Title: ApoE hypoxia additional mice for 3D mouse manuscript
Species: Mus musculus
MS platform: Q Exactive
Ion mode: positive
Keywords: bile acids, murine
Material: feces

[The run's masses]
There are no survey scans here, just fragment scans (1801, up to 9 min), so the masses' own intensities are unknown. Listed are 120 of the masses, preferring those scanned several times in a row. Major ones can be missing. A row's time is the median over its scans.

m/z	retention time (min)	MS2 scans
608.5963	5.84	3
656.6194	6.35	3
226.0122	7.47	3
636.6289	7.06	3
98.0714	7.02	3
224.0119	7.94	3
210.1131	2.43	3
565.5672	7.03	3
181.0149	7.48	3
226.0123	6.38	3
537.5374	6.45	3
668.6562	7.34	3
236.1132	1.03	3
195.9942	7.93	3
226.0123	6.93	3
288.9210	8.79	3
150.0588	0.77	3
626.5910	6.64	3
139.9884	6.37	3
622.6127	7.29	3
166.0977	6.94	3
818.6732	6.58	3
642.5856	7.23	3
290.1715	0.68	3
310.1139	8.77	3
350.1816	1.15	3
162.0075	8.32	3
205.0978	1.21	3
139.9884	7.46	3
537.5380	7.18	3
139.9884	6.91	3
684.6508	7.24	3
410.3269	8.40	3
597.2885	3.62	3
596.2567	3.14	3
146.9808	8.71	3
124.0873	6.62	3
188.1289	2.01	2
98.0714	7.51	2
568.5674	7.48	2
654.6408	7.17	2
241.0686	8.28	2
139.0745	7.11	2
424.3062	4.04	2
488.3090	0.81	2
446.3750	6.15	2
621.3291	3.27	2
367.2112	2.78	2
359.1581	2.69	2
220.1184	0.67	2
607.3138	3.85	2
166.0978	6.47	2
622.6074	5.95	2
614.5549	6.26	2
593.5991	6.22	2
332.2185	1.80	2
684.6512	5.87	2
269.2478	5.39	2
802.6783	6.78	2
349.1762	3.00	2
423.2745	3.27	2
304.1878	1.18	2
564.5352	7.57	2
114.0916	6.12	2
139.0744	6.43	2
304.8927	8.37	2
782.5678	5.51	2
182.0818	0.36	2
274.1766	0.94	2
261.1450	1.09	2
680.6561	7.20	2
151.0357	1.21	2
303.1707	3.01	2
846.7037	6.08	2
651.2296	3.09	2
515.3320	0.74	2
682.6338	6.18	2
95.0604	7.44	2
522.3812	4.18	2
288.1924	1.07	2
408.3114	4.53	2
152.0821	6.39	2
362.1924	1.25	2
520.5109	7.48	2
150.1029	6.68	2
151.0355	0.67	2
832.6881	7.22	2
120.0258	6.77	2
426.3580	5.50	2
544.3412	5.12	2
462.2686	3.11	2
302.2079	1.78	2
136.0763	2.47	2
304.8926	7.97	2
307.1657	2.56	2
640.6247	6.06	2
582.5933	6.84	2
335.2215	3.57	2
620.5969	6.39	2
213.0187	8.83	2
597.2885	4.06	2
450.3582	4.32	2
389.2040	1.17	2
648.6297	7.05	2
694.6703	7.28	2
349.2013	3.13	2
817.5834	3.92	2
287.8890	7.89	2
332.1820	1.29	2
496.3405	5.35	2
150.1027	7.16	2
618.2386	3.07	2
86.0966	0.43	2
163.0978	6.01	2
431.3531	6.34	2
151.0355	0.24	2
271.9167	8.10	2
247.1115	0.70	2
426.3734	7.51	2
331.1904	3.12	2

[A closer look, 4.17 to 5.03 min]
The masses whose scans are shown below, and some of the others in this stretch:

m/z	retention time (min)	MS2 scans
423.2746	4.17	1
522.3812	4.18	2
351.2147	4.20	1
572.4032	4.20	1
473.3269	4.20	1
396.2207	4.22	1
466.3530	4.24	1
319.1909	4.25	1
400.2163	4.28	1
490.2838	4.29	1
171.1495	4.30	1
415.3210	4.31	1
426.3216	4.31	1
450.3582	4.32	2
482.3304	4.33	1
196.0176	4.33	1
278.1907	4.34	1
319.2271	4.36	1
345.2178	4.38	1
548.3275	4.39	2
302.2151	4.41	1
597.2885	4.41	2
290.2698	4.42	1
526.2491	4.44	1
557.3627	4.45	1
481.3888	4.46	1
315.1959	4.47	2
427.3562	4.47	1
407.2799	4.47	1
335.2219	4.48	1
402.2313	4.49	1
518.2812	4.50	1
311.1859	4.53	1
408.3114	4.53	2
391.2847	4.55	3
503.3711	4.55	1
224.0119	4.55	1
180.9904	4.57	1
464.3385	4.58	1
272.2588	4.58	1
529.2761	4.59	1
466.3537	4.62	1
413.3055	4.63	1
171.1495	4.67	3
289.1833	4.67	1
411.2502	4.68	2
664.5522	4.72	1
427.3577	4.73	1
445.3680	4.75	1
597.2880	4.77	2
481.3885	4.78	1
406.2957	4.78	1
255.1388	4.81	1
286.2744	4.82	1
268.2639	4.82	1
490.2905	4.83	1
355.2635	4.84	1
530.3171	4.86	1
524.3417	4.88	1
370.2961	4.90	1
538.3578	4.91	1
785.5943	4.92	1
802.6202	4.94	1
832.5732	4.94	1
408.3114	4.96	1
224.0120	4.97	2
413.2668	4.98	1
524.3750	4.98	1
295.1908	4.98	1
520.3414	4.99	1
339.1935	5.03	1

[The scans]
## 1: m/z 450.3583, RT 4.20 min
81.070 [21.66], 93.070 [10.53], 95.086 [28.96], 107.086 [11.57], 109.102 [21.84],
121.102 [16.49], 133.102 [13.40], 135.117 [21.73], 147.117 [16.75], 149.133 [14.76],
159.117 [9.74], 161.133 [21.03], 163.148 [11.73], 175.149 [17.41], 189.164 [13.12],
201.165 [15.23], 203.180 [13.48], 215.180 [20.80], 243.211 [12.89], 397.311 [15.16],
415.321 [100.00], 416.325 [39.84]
Likely formula C27H44O4 ([M+NH4]+, ion C27H48NO4+). (p = 0.81). Class: Steroids and steroid derivatives.
Fragment ions:
- 415.321: C27H43O3+ loss of H2O + NH3
- 397.311: C27H41O2+ loss of 2 H2O + NH3
- 243.211: C18H27+
- 215.180: C16H23+
- 203.180: C15H23+
- 201.165: C15H21+
- 189.164: C14H21+
- 175.149: C13H19+
- 163.148: C12H19+
- 161.133: C12H17+
- 159.117: C12H15+
- 149.133: C11H17+
- 147.117: C11H15+
- 135.117: C10H15+
- 133.102: C10H13+
- 121.102: C9H13+
- 109.102: C8H13+
- 107.086: C8H11+
- 95.086: C7H11+
- 93.070: C7H9+
- 81.070: C6H9+

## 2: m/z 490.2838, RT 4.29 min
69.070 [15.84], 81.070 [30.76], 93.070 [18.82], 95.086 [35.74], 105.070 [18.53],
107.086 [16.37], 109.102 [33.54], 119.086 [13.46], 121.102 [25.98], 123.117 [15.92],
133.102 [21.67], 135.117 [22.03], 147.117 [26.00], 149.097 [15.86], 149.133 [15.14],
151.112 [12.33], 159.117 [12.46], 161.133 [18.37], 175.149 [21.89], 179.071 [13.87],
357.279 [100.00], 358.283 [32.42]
Likely formula C24H40O7S ([M+NH4]+, ion C24H44NO7S+). (p = 0.80).
Fragment ions:
- 179.071: C10H11O3+
- 175.149: C13H19+
- 161.133: C12H17+
- 159.117: C12H15+
- 151.112: C10H15O+
- 149.133: C11H17+
- 149.097: C10H13O+
- 147.117: C11H15+
- 135.117: C10H15+
- 133.102: C10H13+
- 123.117: C9H15+
- 121.102: C9H13+
- 119.086: C9H11+
- 109.102: C8H13+
- 107.086: C8H11+
- 105.070: C8H9+
- 95.086: C7H11+
- 93.070: C7H9+
- 81.070: C6H9+
- 69.070: C5H9+
Candidates for C24H40O7S [M+NH4]+, with the chance of each:
- 3-Ketopetromyzonol sulfate, CC(CCCOS(=O)(=O)O)C1CCC2C3C(O)CC4CC(=O)CCC4(C)C3CC(O)C12C: 0.13
- CC(CCCO)C1CCC2C3C(O)CC4CC(=O)CCC4(C)C3CC(OS(=O)(=O)O)C12C (in silico): 0.03
- other: 0.84

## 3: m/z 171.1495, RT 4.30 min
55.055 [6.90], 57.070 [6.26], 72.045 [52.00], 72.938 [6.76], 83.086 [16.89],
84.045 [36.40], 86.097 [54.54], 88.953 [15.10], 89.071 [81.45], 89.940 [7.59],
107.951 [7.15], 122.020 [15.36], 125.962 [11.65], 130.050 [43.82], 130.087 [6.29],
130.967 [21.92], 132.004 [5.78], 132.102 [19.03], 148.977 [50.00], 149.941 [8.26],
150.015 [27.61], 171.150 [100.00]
Likely formula C9H18N2O ([M+H]+, ion C9H19N2O+). (p = 0.90).
Fragment ions:
- 171.150: precursor
- 89.071: C3H9N2O+ loss of C6H10
- 86.097: C5H12N+ loss of C4H7NO
- 84.045: C4H6NO+ loss of C5H13N
- 83.086: C6H11+ loss of C3H8N2O
- 72.045: C3H6NO+ loss of C6H13N
- 57.070: C4H9+
- 55.055: C4H7+

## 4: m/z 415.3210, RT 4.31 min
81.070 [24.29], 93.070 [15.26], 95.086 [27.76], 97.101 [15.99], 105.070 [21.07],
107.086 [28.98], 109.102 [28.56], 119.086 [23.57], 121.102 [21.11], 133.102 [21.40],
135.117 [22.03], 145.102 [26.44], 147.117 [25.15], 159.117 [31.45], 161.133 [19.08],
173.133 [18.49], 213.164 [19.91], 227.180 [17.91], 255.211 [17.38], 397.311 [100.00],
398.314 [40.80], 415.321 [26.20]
Elutes with scan 1, and together they fit one molecule, C27H44O4, as [M+NH4]+ there and [M+H-H2O]+ here. Without that clue: [M+H-2H2O]+ of C27H46O5; a weak lead is trihydroxycholestanoic acid, CC(CCCC(C)C1CCC2C3C(O)CC4CC(O)CCC4(C)C3CC(O)C12C)C(=O)O or something close to it. (p = 0.63). Class: Steroids and steroid derivatives.
Fragment ions:
- 415.321: precursor
- 397.311: C27H41O2+ loss of H2O
- 255.211: C19H27+
- 227.180: C17H23+
- 213.164: C16H21+
- 173.133: C13H17+
- 161.133: C12H17+
- 159.117: C12H15+
- 147.117: C11H15+
- 145.102: C11H13+
- 135.117: C10H15+
- 133.102: C10H13+
- 121.102: C9H13+
- 119.086: C9H11+
- 109.102: C8H13+
- 107.086: C8H11+
- 105.070: C8H9+
- 97.101: C7H13+
- 95.086: C7H11+
- 93.070: C7H9+
- 81.070: C6H9+
Candidates for C27H46O5 [M+H-2H2O]+, with the chance of each:
- trihydroxycholestanoic acid, CC(CCCC(C)C1CCC2C3C(O)CC4CC(O)CCC4(C)C3CC(O)C12C)C(=O)O: 0.08
- CCC1C(O)C2C(CC(O)C3(C)C(C(C)CC(C)C(=O)O)CCC23)C2(C)CCC(O)CC12: 0.03
- other: 0.89

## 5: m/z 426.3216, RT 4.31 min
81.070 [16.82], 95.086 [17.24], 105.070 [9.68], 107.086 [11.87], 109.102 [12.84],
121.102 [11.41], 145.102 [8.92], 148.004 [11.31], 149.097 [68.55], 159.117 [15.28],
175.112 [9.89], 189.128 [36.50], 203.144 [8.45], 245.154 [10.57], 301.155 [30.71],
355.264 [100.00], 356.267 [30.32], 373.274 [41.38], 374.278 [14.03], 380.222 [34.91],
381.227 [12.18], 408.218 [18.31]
[M+NH4]+ of C24H40O5; a weak lead is cholic acid, CC(CCC(=O)O)C1CCC2C3C(O)CC4CC(O)CCC4(C)C3CC(O)C12C or something close to it. (p = 0.67). Class: Steroids and steroid derivatives.
Fragment ions:
- 373.274: C24H37O3+ loss of 2 H2O + NH3
- 355.264: C24H35O2+
- 203.144: C14H19O+
- 189.128: C13H17O+
- 175.112: C12H15O+
- 159.117: C12H15+
- 149.097: C10H13O+
- 145.102: C11H13+
- 121.102: C9H13+
- 109.102: C8H13+
- 107.086: C8H11+
- 105.070: C8H9+
- 95.086: C7H11+
- 81.070: C6H9+

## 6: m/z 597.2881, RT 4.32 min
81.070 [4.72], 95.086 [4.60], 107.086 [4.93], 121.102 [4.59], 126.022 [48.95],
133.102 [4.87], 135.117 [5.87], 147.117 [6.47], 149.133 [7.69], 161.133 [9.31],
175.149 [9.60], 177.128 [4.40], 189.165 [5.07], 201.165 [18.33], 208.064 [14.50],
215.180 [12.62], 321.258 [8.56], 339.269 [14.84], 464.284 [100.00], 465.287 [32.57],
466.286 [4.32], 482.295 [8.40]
[M+NH4]+ of C26H45NO9S2: Taurochenodeoxycholic acid 3-sulfate, CC(CCC(=O)NCCS(=O)(=O)O)C1CCC2C3C(O)CC4CC(OS(=O)(=O)O)CCC4(C)C3CCC12C, or an isomer much like it. (p = 0.91). Class: Steroids and steroid derivatives.
Fragment ions:
- 339.269: C24H35O+
- 215.180: C16H23+
- 208.064: C7H14NO4S+
- 201.165: C15H21+
- 189.165: C14H21+
- 177.128: C12H17O+
- 175.149: C13H19+
- 161.133: C12H17+
- 149.133: C11H17+
- 147.117: C11H15+
- 135.117: C10H15+
- 133.102: C10H13+
- 126.022: C2H8NO3S+
- 121.102: C9H13+
- 107.086: C8H11+
- 95.086: C7H11+
- 81.070: C6H9+
Candidates for C26H45NO9S2 [M+NH4]+, with the chance of each:
- Taurochenodeoxycholic acid 3-sulfate, CC(CCC(=O)NCCS(=O)(=O)O)C1CCC2C3C(O)CC4CC(OS(=O)(=O)O)CCC4(C)C3CCC12C: 0.38
- Taurochenodeoxycholic acid 7-sulfate, CC(CCC(=O)NCCS(=O)(=O)O)C1CCC2C3C(OS(=O)(=O)O)CC4CC(O)CCC4(C)C3CCC12C: 0.12
- taurodeoxycholic acid 3-sulfate, CC(CCC(=O)NCCS(=O)(=O)O)C1CCC2C3CCC4CC(OS(=O)(=O)O)CCC4(C)C3CC(O)C12C: 0.09
- other: 0.41

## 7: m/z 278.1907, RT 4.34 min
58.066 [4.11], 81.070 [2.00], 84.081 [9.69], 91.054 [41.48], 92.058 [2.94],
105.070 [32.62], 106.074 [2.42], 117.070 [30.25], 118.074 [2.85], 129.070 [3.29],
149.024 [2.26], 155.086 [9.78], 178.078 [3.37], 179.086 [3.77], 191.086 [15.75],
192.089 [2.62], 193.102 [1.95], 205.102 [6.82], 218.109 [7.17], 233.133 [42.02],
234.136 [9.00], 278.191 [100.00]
[M+H]+ of Amitriptyline (C20H23N); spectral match. C1(=CCCN(C)C)c2ccccc2CCc2ccccc21.
Fragment ions:
- 278.191: precursor
- 233.133: C18H17+ loss of C2H7N
- 218.109: C17H14+•
- 205.102: C16H13+ from *C=C1c2ccccc2CCc2ccccc21
- 193.102: C15H13+ loss of C5H11N
- 191.086: C15H11+ loss of C5H13N
- 179.086: C14H11+ loss of C6H13N
- 155.086: C12H11+
- 129.070: C10H9+
- 117.070: C9H9+
- 105.070: C8H9+
- 91.054: C7H7+ benzyl/tropylium
- 84.081: C5H10N+
- 58.066: C3H8N+ dimethyliminium

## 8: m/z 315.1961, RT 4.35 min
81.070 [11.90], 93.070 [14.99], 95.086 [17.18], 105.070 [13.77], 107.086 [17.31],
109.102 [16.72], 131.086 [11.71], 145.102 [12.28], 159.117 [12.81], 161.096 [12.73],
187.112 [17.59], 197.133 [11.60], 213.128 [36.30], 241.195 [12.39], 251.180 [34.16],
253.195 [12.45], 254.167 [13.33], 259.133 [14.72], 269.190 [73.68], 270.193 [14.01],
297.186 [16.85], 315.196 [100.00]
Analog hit: 7-hydroxy-1,4a-dimethyl-9-oxo-7-propan-2-yl-2,3,4,4b,5,6,10,10a-octahydrophenanthrene-1-carboxylic acid | CC(C)C1(O)C=C2C(=O)CC3C(C)(C(=O)O)CCCC3(C)C2CC1 | [M+H-H2O]+ | delta -2.0157 | -H2. That gives C20H27O3+. The scaffold is a hypothesis.
Fragment ions:
- 315.196: precursor
- 297.186: C20H25O2+ loss of H2O
- 269.190: C19H25O+ loss of CH2O2
- 259.133: C16H19O3+ loss of C4H8
- 253.195: C19H25+ loss of CH2O3
- 251.180: C19H23+ loss of CH2O2 + H2O
- 241.195: C18H25+ loss of C2H2O3
- 213.128: C15H17O+
- 197.133: C15H17+
- 187.112: C13H15O+
- 161.096: C11H13O+
- 159.117: C12H15+
- 145.102: C11H13+
- 131.086: C10H11+
- 109.102: C8H13+
- 107.086: C8H11+
- 105.070: C8H9+
- 95.086: C7H11+
- 93.070: C7H9+
- 81.070: C6H9+

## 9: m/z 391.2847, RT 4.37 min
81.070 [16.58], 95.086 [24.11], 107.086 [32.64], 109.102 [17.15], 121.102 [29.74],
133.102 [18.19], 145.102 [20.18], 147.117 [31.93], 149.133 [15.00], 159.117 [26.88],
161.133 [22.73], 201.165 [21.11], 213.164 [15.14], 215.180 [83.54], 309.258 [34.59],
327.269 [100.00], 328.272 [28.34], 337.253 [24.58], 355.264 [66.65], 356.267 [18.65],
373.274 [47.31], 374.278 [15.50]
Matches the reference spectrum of 12-Ketolithocholic acid. Formula C24H38O4, ion [M+H]+, structure CC(CCC(=O)O)C1CCC2C3CCC4CC(O)CCC4(C)C3CC(=O)C12C. Compound class: Lipids and lipid-like molecules > Steroids and steroid derivatives.
Fragment ions:
- 373.274: C24H37O3+ loss of H2O
- 355.264: C24H35O2+ loss of 2 H2O
- 337.253: C24H33O+ loss of 3 H2O
- 327.269: C23H35O+ loss of CH2O2 + H2O
- 309.258: C23H33+
- 215.180: C16H23+
- 213.164: C16H21+
- 201.165: C15H21+
- 161.133: C12H17+
- 159.117: C12H15+
- 149.133: C11H17+
- 147.117: C11H15+
- 145.102: C11H13+
- 133.102: C10H13+
- 121.102: C9H13+
- 109.102: C8H13+
- 107.086: C8H11+
- 95.086: C7H11+

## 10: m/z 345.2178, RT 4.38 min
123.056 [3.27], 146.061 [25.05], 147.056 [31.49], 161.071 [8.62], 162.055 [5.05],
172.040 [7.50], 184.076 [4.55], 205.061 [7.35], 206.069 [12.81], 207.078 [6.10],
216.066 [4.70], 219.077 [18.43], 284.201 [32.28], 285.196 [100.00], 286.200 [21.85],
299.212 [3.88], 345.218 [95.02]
Likely formula C20H28N2O3 ([M+H]+, ion C20H29N2O3+). (p = 0.86).
Fragment ions:
- 345.218: precursor
- 285.196: C18H25N2O+ loss of C2H4O2
- 284.201: C19H26NO+ loss of CH3NO2
- 219.077: C11H11N2O3+
- 216.066: C12H10NO3+
- 207.078: C10H11N2O3+
- 206.069: C10H10N2O3+•
- 205.061: C10H9N2O3+
- 184.076: C12H10NO+
- 172.040: C10H6NO2+
- 162.055: C9H8NO2+
- 161.071: C9H9N2O+
- 147.056: C8H7N2O+
- 146.061: C9H8NO+

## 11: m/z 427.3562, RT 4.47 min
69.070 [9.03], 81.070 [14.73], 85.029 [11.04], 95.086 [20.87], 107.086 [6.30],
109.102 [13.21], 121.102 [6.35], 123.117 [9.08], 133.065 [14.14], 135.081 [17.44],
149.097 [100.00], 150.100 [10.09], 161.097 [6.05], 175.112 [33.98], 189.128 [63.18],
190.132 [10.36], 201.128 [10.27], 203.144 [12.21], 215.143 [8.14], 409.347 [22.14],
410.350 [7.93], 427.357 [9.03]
The ion is C29H47O2+. (p = 1.00).
Fragment ions:
- 427.357: precursor
- 409.347: C29H45O+ loss of H2O
- 215.143: C15H19O+
- 203.144: C14H19O+
- 201.128: C14H17O+
- 189.128: C13H17O+
- 175.112: C12H15O+
- 161.097: C11H13O+
- 149.097: C10H13O+
- 135.081: C9H11O+
- 133.065: C9H9O+
- 123.117: C9H15+
- 121.102: C9H13+
- 109.102: C8H13+
- 107.086: C8H11+
- 95.086: C7H11+
- 85.029: C4H5O2+
- 81.070: C6H9+
- 69.070: C5H9+

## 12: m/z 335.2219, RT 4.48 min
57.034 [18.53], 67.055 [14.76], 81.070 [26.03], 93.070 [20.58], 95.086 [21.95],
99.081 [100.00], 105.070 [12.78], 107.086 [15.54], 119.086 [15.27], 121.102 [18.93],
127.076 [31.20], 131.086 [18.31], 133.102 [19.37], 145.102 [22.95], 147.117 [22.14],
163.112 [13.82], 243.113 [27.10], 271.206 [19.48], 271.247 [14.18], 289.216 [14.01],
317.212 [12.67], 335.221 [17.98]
The ion is C20H31O4+. (p = 1.00).
Fragment ions:
- 335.221: precursor
- 317.212: C20H29O3+ loss of H2O
- 289.216: C19H29O2+ loss of CH2O2
- 271.206: C19H27O+ loss of CH2O2 + H2O
- 163.112: C11H15O+
- 147.117: C11H15+
- 145.102: C11H13+
- 133.102: C10H13+
- 131.086: C10H11+
- 127.076: C7H11O2+
- 121.102: C9H13+
- 119.086: C9H11+
- 107.086: C8H11+
- 105.070: C8H9+
- 99.081: C6H11O+
- 95.086: C7H11+
- 93.070: C7H9+
- 81.070: C6H9+
- 67.055: C5H7+
- 57.034: C3H5O+

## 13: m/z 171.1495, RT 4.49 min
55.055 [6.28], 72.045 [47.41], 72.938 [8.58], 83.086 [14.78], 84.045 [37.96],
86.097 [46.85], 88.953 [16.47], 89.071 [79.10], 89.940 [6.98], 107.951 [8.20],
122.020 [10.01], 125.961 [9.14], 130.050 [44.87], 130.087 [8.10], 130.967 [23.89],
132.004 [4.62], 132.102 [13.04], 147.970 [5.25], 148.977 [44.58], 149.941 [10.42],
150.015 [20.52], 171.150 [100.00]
Likely formula C9H18N2O ([M+H]+, ion C9H19N2O+). (p = 0.93).
Fragment ions:
- 171.150: precursor
- 89.071: C3H9N2O+ loss of C6H10
- 86.097: C5H12N+ loss of C4H7NO
- 84.045: C4H6NO+ loss of C5H13N
- 83.086: C6H11+ loss of C3H8N2O
- 72.045: C3H6NO+ loss of C6H13N
- 55.055: C4H7+

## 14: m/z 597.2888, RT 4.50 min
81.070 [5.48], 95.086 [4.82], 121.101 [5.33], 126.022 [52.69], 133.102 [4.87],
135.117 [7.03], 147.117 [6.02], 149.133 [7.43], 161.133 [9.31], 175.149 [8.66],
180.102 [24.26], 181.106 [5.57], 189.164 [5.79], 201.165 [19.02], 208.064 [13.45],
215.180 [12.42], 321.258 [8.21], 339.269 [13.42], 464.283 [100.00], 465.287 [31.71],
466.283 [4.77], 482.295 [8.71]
[M+NH4]+ of C26H45NO9S2: Taurochenodeoxycholic acid 3-sulfate, CC(CCC(=O)NCCS(=O)(=O)O)C1CCC2C3C(O)CC4CC(OS(=O)(=O)O)CCC4(C)C3CCC12C, or an isomer much like it. (p = 0.91).
Fragment ions:
- 339.269: C24H35O+
- 215.180: C16H23+
- 208.064: C7H14NO4S+
- 201.165: C15H21+
- 189.164: C14H21+
- 180.102: C10H14NO2+
- 175.149: C13H19+
- 161.133: C12H17+
- 149.133: C11H17+
- 147.117: C11H15+
- 135.117: C10H15+
- 133.102: C10H13+
- 126.022: C2H8NO3S+
- 121.101: C9H13+
- 95.086: C7H11+
- 81.070: C6H9+
Candidates for C26H45NO9S2 [M+NH4]+, with the chance of each:
- Taurochenodeoxycholic acid 3-sulfate, CC(CCC(=O)NCCS(=O)(=O)O)C1CCC2C3C(O)CC4CC(OS(=O)(=O)O)CCC4(C)C3CCC12C: 0.38
- Taurochenodeoxycholic acid 7-sulfate, CC(CCC(=O)NCCS(=O)(=O)O)C1CCC2C3C(OS(=O)(=O)O)CC4CC(O)CCC4(C)C3CCC12C: 0.12
- taurodeoxycholic acid 3-sulfate, CC(CCC(=O)NCCS(=O)(=O)O)C1CCC2C3CCC4CC(OS(=O)(=O)O)CCC4(C)C3CC(O)C12C: 0.09
- other: 0.41

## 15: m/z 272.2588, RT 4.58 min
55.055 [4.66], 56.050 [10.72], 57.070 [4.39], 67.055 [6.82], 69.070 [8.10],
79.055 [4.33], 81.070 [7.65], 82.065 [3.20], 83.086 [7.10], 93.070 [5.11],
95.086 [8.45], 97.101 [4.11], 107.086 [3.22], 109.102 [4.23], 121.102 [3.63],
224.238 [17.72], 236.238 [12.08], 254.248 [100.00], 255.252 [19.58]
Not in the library, but it fragments like SPB 17:1;O2 offset by -14.0157 = -CH2. Ion C16H34NO2+, neutral C16H33NO2. Reads as one CH2 fewer (demethylated form or lower homolog). The formula is firmer than the structure.
Fragment ions:
- 254.248: C16H32NO+ loss of H2O
- 236.238: C16H30N+ loss of 2 H2O
- 224.238: C15H30N+ loss of CH4O2
- 121.102: C9H13+
- 109.102: C8H13+
- 107.086: C8H11+
- 97.101: C7H13+
- 95.086: C7H11+
- 93.070: C7H9+
- 83.086: C6H11+
- 82.065: C5H8N+
- 81.070: C6H9+
- 79.055: C6H7+
- 69.070: C5H9+
- 67.055: C5H7+
- 57.070: C4H9+
- 56.050: C3H6N+
- 55.055: C4H7+

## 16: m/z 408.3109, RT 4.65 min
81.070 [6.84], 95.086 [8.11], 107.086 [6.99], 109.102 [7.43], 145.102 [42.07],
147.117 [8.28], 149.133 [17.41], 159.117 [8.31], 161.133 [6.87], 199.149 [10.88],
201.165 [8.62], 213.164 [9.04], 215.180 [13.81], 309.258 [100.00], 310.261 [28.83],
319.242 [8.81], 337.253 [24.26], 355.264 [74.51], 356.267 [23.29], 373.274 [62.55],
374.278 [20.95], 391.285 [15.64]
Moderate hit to 12-Ketolithocholic acid, CC(CCC(=O)O)C1CCC2C3CCC4CC(O)CCC4(C)C3CC(=O)C12C; C24H38O4 as [M+NH4]+. The formula is firmer than the structure. Class: Steroids and steroid derivatives.
Fragment ions:
- 391.285: C24H39O4+ loss of NH3
- 373.274: C24H37O3+ loss of H2O + NH3
- 355.264: C24H35O2+ loss of 2 H2O + NH3
- 337.253: C24H33O+
- 309.258: C23H33+
- 215.180: C16H23+
- 213.164: C16H21+
- 201.165: C15H21+
- 199.149: C15H19+
- 161.133: C12H17+
- 159.117: C12H15+
- 149.133: C11H17+
- 147.117: C11H15+
- 145.102: C11H13+
- 109.102: C8H13+
- 107.086: C8H11+
- 95.086: C7H11+
- 81.070: C6H9+

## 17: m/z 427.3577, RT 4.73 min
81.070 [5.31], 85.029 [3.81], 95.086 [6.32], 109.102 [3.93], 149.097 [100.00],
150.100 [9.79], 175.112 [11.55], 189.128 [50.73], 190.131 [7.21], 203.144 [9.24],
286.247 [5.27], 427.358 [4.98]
The ion is C29H47O2+. (p = 1.00). Class: Prenol lipids.
Fragment ions:
- 427.358: precursor
- 203.144: C14H19O+
- 189.128: C13H17O+
- 175.112: C12H15O+
- 149.097: C10H13O+
- 95.086: C7H11+
- 81.070: C6H9+

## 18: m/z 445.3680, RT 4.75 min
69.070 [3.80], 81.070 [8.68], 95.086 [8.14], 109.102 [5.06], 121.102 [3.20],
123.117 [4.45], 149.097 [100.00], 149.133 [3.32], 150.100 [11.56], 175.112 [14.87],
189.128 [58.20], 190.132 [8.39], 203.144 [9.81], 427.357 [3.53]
The ion is C29H49O3+. (p = 1.00). Class: Prenol lipids.
Fragment ions:
- 203.144: C14H19O+
- 189.128: C13H17O+
- 175.112: C12H15O+
- 149.097: C10H13O+
- 123.117: C9H15+
- 109.102: C8H13+
- 95.086: C7H11+
- 81.070: C6H9+

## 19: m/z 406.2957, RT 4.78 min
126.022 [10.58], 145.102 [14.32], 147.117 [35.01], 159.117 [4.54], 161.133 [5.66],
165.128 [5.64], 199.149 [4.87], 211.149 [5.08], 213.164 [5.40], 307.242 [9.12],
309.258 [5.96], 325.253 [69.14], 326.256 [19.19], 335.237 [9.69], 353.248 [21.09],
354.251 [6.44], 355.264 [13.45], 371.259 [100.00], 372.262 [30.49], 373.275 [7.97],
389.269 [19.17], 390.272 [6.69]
Likely formula C24H36O4 ([M+NH4]+, ion C24H40NO4+). (p = 0.98).
Fragment ions:
- 389.269: C24H37O4+ loss of NH3
- 371.259: C24H35O3+ loss of H2O + NH3
- 353.248: C24H33O2+ loss of 2 H2O + NH3
- 335.237: C24H31O+
- 325.253: C23H33O+
- 309.258: C23H33+
- 307.242: C23H31+
- 213.164: C16H21+
- 211.149: C16H19+
- 199.149: C15H19+
- 165.128: C11H17O+
- 161.133: C12H17+
- 159.117: C12H15+
- 147.117: C11H15+
- 145.102: C11H13+
Candidates for C24H36O4 [M+NH4]+, with the chance of each:
- 3,12-Diketocholanic acid, CC(CCC(=O)O)C1CCC2C3CCC4CC(=O)CCC4(C)C3CC(=O)C12C: 0.45
- 3,7-Diketocholanic acid, CC(CCC(=O)O)C1CCC2C3C(=O)CC4CC(=O)CCC4(C)C3CCC12C: 0.07
- other: 0.48

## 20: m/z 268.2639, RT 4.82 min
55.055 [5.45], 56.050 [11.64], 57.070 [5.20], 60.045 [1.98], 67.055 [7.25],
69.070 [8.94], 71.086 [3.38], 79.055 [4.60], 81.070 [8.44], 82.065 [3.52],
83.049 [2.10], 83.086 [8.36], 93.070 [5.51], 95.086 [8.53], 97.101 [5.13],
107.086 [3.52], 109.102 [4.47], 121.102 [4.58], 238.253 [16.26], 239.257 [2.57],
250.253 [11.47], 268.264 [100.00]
The ion is C17H34NO+. (p = 1.00).
Fragment ions:
- 268.264: precursor
- 250.253: C17H32N+ loss of H2O
- 238.253: C16H32N+ loss of CH2O
- 121.102: C9H13+
- 109.102: C8H13+
- 107.086: C8H11+
- 97.101: C7H13+
- 95.086: C7H11+
- 93.070: C7H9+
- 83.086: C6H11+
- 83.049: C5H7O+
- 82.065: C5H8N+
- 81.070: C6H9+
- 79.055: C6H7+
- 71.086: C5H11+
- 69.070: C5H9+
- 67.055: C5H7+
- 60.045: C2H6NO+
- 57.070: C4H9+
- 56.050: C3H6N+
- 55.055: C4H7+

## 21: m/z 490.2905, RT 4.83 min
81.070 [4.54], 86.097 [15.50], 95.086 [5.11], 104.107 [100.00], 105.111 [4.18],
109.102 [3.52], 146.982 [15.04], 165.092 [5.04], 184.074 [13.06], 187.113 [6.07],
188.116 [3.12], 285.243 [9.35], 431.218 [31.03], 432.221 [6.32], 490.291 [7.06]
[M+Na]+ of LPC 14:0, C22H46NO7P; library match, given at the level the spectrum supports. Branching and the place of the chain on the backbone are not determined. (lysophosphatidylcholine).
Fragment ions:
- 490.291: precursor
- 431.218: C19H37NaO7P+ loss of C3H9N
- 285.243: C17H33O3+
- 146.982: C2H5NaO4P+
- 109.102: C8H13+
- 104.107: C5H14NO+
- 95.086: C7H11+
- 86.097: C5H12N+
- 81.070: C6H9+

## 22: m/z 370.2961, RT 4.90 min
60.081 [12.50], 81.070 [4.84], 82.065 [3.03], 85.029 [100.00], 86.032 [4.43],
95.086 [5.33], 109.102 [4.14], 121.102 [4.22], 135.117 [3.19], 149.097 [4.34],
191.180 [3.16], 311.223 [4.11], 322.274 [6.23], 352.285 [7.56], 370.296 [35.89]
Level 3: CAR 14:1 | C21H39NO4 | [M+H]+.
Fragment ions:
- 370.296: precursor
- 352.285: C21H38NO3+ loss of H2O
- 322.274: C20H36NO2+ loss of CH4O2
- 311.223: C18H31O4+ loss of C3H9N
- 149.097: C10H13O+
- 121.102: C9H13+
- 109.102: C8H13+
- 95.086: C7H11+
- 85.029: C4H5O2+
- 81.070: C6H9+
- 60.081: C3H10N+

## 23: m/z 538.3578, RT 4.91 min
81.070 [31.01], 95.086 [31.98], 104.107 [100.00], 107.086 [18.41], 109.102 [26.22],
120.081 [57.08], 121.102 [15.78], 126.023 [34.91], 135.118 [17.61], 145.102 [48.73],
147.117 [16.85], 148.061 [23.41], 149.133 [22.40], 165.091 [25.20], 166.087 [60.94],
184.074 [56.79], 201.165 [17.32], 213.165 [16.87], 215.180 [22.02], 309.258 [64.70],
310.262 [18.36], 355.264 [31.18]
Candidate ion formulas, none certain: C30H52NO5S+, score 0.75. The first would be C30H51NO5S as [M+H]+. Assuming C30H52NO5S+: fragment formulas: 355.264 C24H35O2+, 309.258 C23H33+, 215.180 C16H23+, 213.165 C16H21+, 201.165 C15H21+, 166.087 C9H12NO2+, 165.091 C10H13O2+, 149.133 C11H17+, 148.061 C5H10NO4+, 147.117 C11H15+, 145.102 C11H13+, 135.118 C10H15+, 126.023 C2H8NO3S+, 121.102 C9H13+, 120.081 C8H10N+, 109.102 C8H13+, 107.086 C8H11+, 104.107 C5H14NO+, 95.086 C7H11+, 81.070 C6H9+.

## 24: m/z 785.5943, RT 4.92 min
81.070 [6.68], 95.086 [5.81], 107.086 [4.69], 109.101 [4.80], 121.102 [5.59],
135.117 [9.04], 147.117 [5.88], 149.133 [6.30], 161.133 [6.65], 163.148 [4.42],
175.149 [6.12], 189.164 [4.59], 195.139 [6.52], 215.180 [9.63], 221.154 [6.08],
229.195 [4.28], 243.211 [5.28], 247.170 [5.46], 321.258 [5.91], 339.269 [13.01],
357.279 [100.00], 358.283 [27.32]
The ion is C48H81O8+. (p = 1.00). Class: Steroids and steroid derivatives.
Fragment ions:
- 357.279: C24H37O2+
- 339.269: C24H35O+
- 321.258: C24H33+
- 247.170: C16H23O2+
- 243.211: C18H27+
- 229.195: C17H25+
- 221.154: C14H21O2+
- 215.180: C16H23+
- 195.139: C12H19O2+
- 189.164: C14H21+
- 175.149: C13H19+
- 163.148: C12H19+
- 161.133: C12H17+
- 149.133: C11H17+
- 147.117: C11H15+
- 135.117: C10H15+
- 121.102: C9H13+
- 109.101: C8H13+
- 107.086: C8H11+
- 95.086: C7H11+
- 81.070: C6H9+

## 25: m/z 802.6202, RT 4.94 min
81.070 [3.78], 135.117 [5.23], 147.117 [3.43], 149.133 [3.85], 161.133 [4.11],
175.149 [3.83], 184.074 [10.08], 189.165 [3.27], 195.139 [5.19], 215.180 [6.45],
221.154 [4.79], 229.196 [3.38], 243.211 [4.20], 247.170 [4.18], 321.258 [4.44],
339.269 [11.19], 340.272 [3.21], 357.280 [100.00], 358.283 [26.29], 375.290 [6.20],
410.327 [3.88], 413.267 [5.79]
Likely ChenoDeoxyCholic acid, CC(CCC(=O)O)C1CCC2C3C(O)CC4CC(O)CCC4(C)C3CCC12C or a close isomer (C24H40O4, [2M+NH4]+). (p = 0.79). Class: Steroids and steroid derivatives. Another ion of the same compound would help confirm this.
Fragment ions:
- 375.290: C24H39O3+
- 357.280: C24H37O2+
- 339.269: C24H35O+
- 321.258: C24H33+
- 247.170: C16H23O2+
- 243.211: C18H27+
- 221.154: C14H21O2+
- 215.180: C16H23+
- 195.139: C12H19O2+
- 161.133: C12H17+
- 135.117: C10H15+

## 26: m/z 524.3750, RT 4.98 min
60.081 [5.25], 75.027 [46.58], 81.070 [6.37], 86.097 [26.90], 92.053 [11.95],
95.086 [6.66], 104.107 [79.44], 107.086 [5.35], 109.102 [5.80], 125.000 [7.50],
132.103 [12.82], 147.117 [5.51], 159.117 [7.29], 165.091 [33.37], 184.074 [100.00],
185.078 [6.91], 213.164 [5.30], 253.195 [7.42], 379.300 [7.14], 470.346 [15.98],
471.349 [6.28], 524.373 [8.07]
Lipid: LPC 18:0 (C26H54NO7P, [M+H]+).
Fragment ions:
- 524.373: precursor
- 253.195: C19H25+
- 213.164: C16H21+
- 184.074: C5H15NO4P+
- 165.091: C10H13O2+
- 159.117: C12H15+
- 147.117: C11H15+
- 132.103: C6H14NO2+
- 125.000: C2H6O4P+
- 109.102: C8H13+
- 107.086: C8H11+
- 104.107: C5H14NO+
- 95.086: C7H11+
- 86.097: C5H12N+
- 81.070: C6H9+
- 60.081: C3H10N+

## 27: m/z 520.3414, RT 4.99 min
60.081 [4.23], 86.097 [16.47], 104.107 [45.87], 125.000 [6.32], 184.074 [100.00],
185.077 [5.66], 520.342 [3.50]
Fragments are those of a lysophosphatidylcholine. Mass fits LPC 18:2, C26H50NO7P, as [M+H]+.
Fragment ions:
- 520.342: precursor
- 184.074: C5H15NO4P+
- 125.000: C2H6O4P+
- 104.107: C5H14NO+
- 86.097: C5H12N+
- 60.081: C3H10N+

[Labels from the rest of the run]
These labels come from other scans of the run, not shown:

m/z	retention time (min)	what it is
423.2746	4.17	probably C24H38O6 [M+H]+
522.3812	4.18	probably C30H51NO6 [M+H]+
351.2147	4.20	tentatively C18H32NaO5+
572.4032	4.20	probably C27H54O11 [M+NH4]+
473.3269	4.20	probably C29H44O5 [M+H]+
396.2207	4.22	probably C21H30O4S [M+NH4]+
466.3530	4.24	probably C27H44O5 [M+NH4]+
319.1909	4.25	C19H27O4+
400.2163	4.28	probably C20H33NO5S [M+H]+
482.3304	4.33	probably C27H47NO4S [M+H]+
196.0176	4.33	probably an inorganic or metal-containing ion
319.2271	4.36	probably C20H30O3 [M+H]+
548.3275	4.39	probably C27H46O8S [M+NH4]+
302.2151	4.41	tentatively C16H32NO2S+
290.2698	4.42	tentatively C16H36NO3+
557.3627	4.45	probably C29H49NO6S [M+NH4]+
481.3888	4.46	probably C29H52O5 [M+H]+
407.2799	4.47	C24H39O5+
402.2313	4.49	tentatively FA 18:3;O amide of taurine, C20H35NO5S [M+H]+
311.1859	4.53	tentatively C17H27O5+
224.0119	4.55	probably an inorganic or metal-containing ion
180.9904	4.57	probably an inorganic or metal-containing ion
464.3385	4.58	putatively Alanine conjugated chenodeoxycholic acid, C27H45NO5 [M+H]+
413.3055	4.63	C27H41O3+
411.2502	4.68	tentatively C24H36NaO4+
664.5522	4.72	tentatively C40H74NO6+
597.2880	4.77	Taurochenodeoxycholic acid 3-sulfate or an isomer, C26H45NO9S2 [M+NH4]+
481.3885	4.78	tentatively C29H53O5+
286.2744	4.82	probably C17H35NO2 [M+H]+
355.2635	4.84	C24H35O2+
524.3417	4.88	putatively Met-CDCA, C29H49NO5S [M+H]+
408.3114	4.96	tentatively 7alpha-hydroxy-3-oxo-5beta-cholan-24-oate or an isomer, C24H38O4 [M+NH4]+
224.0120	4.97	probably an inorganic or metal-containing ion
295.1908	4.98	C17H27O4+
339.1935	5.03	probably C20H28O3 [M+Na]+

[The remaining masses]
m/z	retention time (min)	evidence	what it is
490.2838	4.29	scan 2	probably C24H40O7S [M+NH4]+
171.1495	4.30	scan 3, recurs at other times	probably C9H18N2O [M+H]+ (perhaps background, or a peak's tail)
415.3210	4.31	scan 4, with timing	tentatively trihydroxycholestanoic acid or an isomer, C27H46O5 [M+H-2H2O]+, though it may just be [M+H-H2O]+ of the molecule that gives 450.3582 (C27H44O4)
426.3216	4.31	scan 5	tentatively cholic acid or an isomer, C24H40O5 [M+NH4]+
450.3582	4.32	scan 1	probably C27H44O4 [M+NH4]+
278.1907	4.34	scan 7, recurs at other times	putatively Amitriptyline, C20H23N [M+H]+ (perhaps background, or a peak's tail)
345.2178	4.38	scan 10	probably C20H28N2O3 [M+H]+
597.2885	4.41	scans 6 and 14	Taurochenodeoxycholic acid 3-sulfate or an isomer, C26H45NO9S2 [M+NH4]+
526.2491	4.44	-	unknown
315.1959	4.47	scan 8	C20H27O3+
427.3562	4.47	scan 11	C29H47O2+
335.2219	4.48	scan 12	C20H31O4+
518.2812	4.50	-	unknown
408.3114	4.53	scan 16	tentatively 12-Ketolithocholic acid or an isomer, C24H38O4 [M+NH4]+
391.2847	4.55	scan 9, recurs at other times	putatively 12-Ketolithocholic acid, C24H38O4 [M+H]+ (perhaps background, or a peak's tail)
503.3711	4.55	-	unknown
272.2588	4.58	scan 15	C16H34NO2+
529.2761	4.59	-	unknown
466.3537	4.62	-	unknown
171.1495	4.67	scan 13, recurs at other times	probably C9H18N2O [M+H]+ (perhaps background, or a peak's tail)
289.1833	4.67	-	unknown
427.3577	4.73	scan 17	C29H47O2+
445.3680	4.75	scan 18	C29H49O3+
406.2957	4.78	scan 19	probably C24H36O4 [M+NH4]+
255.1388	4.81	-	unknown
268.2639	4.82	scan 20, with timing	probably [M+H-H2O]+ of the molecule that gives 286.2744 (C17H35NO2)
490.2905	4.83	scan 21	putatively LPC 14:0, C22H46NO7P [M+Na]+
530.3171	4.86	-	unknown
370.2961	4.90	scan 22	CAR 14:1, C21H39NO4 [M+H]+
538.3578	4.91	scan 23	unknown
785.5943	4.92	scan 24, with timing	probably [2M+H]+ of the molecule that gives 802.6202 (likely ChenoDeoxyCholic acid or an isomer)
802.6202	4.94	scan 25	likely ChenoDeoxyCholic acid or an isomer, C24H40O4 [2M+NH4]+
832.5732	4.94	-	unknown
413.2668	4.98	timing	probably [M+Na]+ of the molecule that gives 408.3114 (tentatively 7alpha-hydroxy-3-oxo-5beta-cholan-24-oate or an isomer)
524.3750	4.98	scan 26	LPC 18:0, C26H54NO7P [M+H]+
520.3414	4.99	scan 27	LPC 18:2, C26H50NO7P [M+H]+

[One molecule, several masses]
- At 4.82 min, 2 masses probably come from one molecule, C17H35NO2: 286.2744 [M+H]+ and 268.2639 [M+H-H2O]+.
- At 4.94 min, 2 masses probably come from one molecule, likely ChenoDeoxyCholic acid or an isomer (C24H40O4): 802.6202 [2M+NH4]+ and 785.5943 [2M+H]+.
- At 4.96 min, 2 masses probably come from one molecule, tentatively 7alpha-hydroxy-3-oxo-5beta-cholan-24-oate or an isomer (C24H38O4): 408.3114 [M+NH4]+ and 413.2668 [M+Na]+.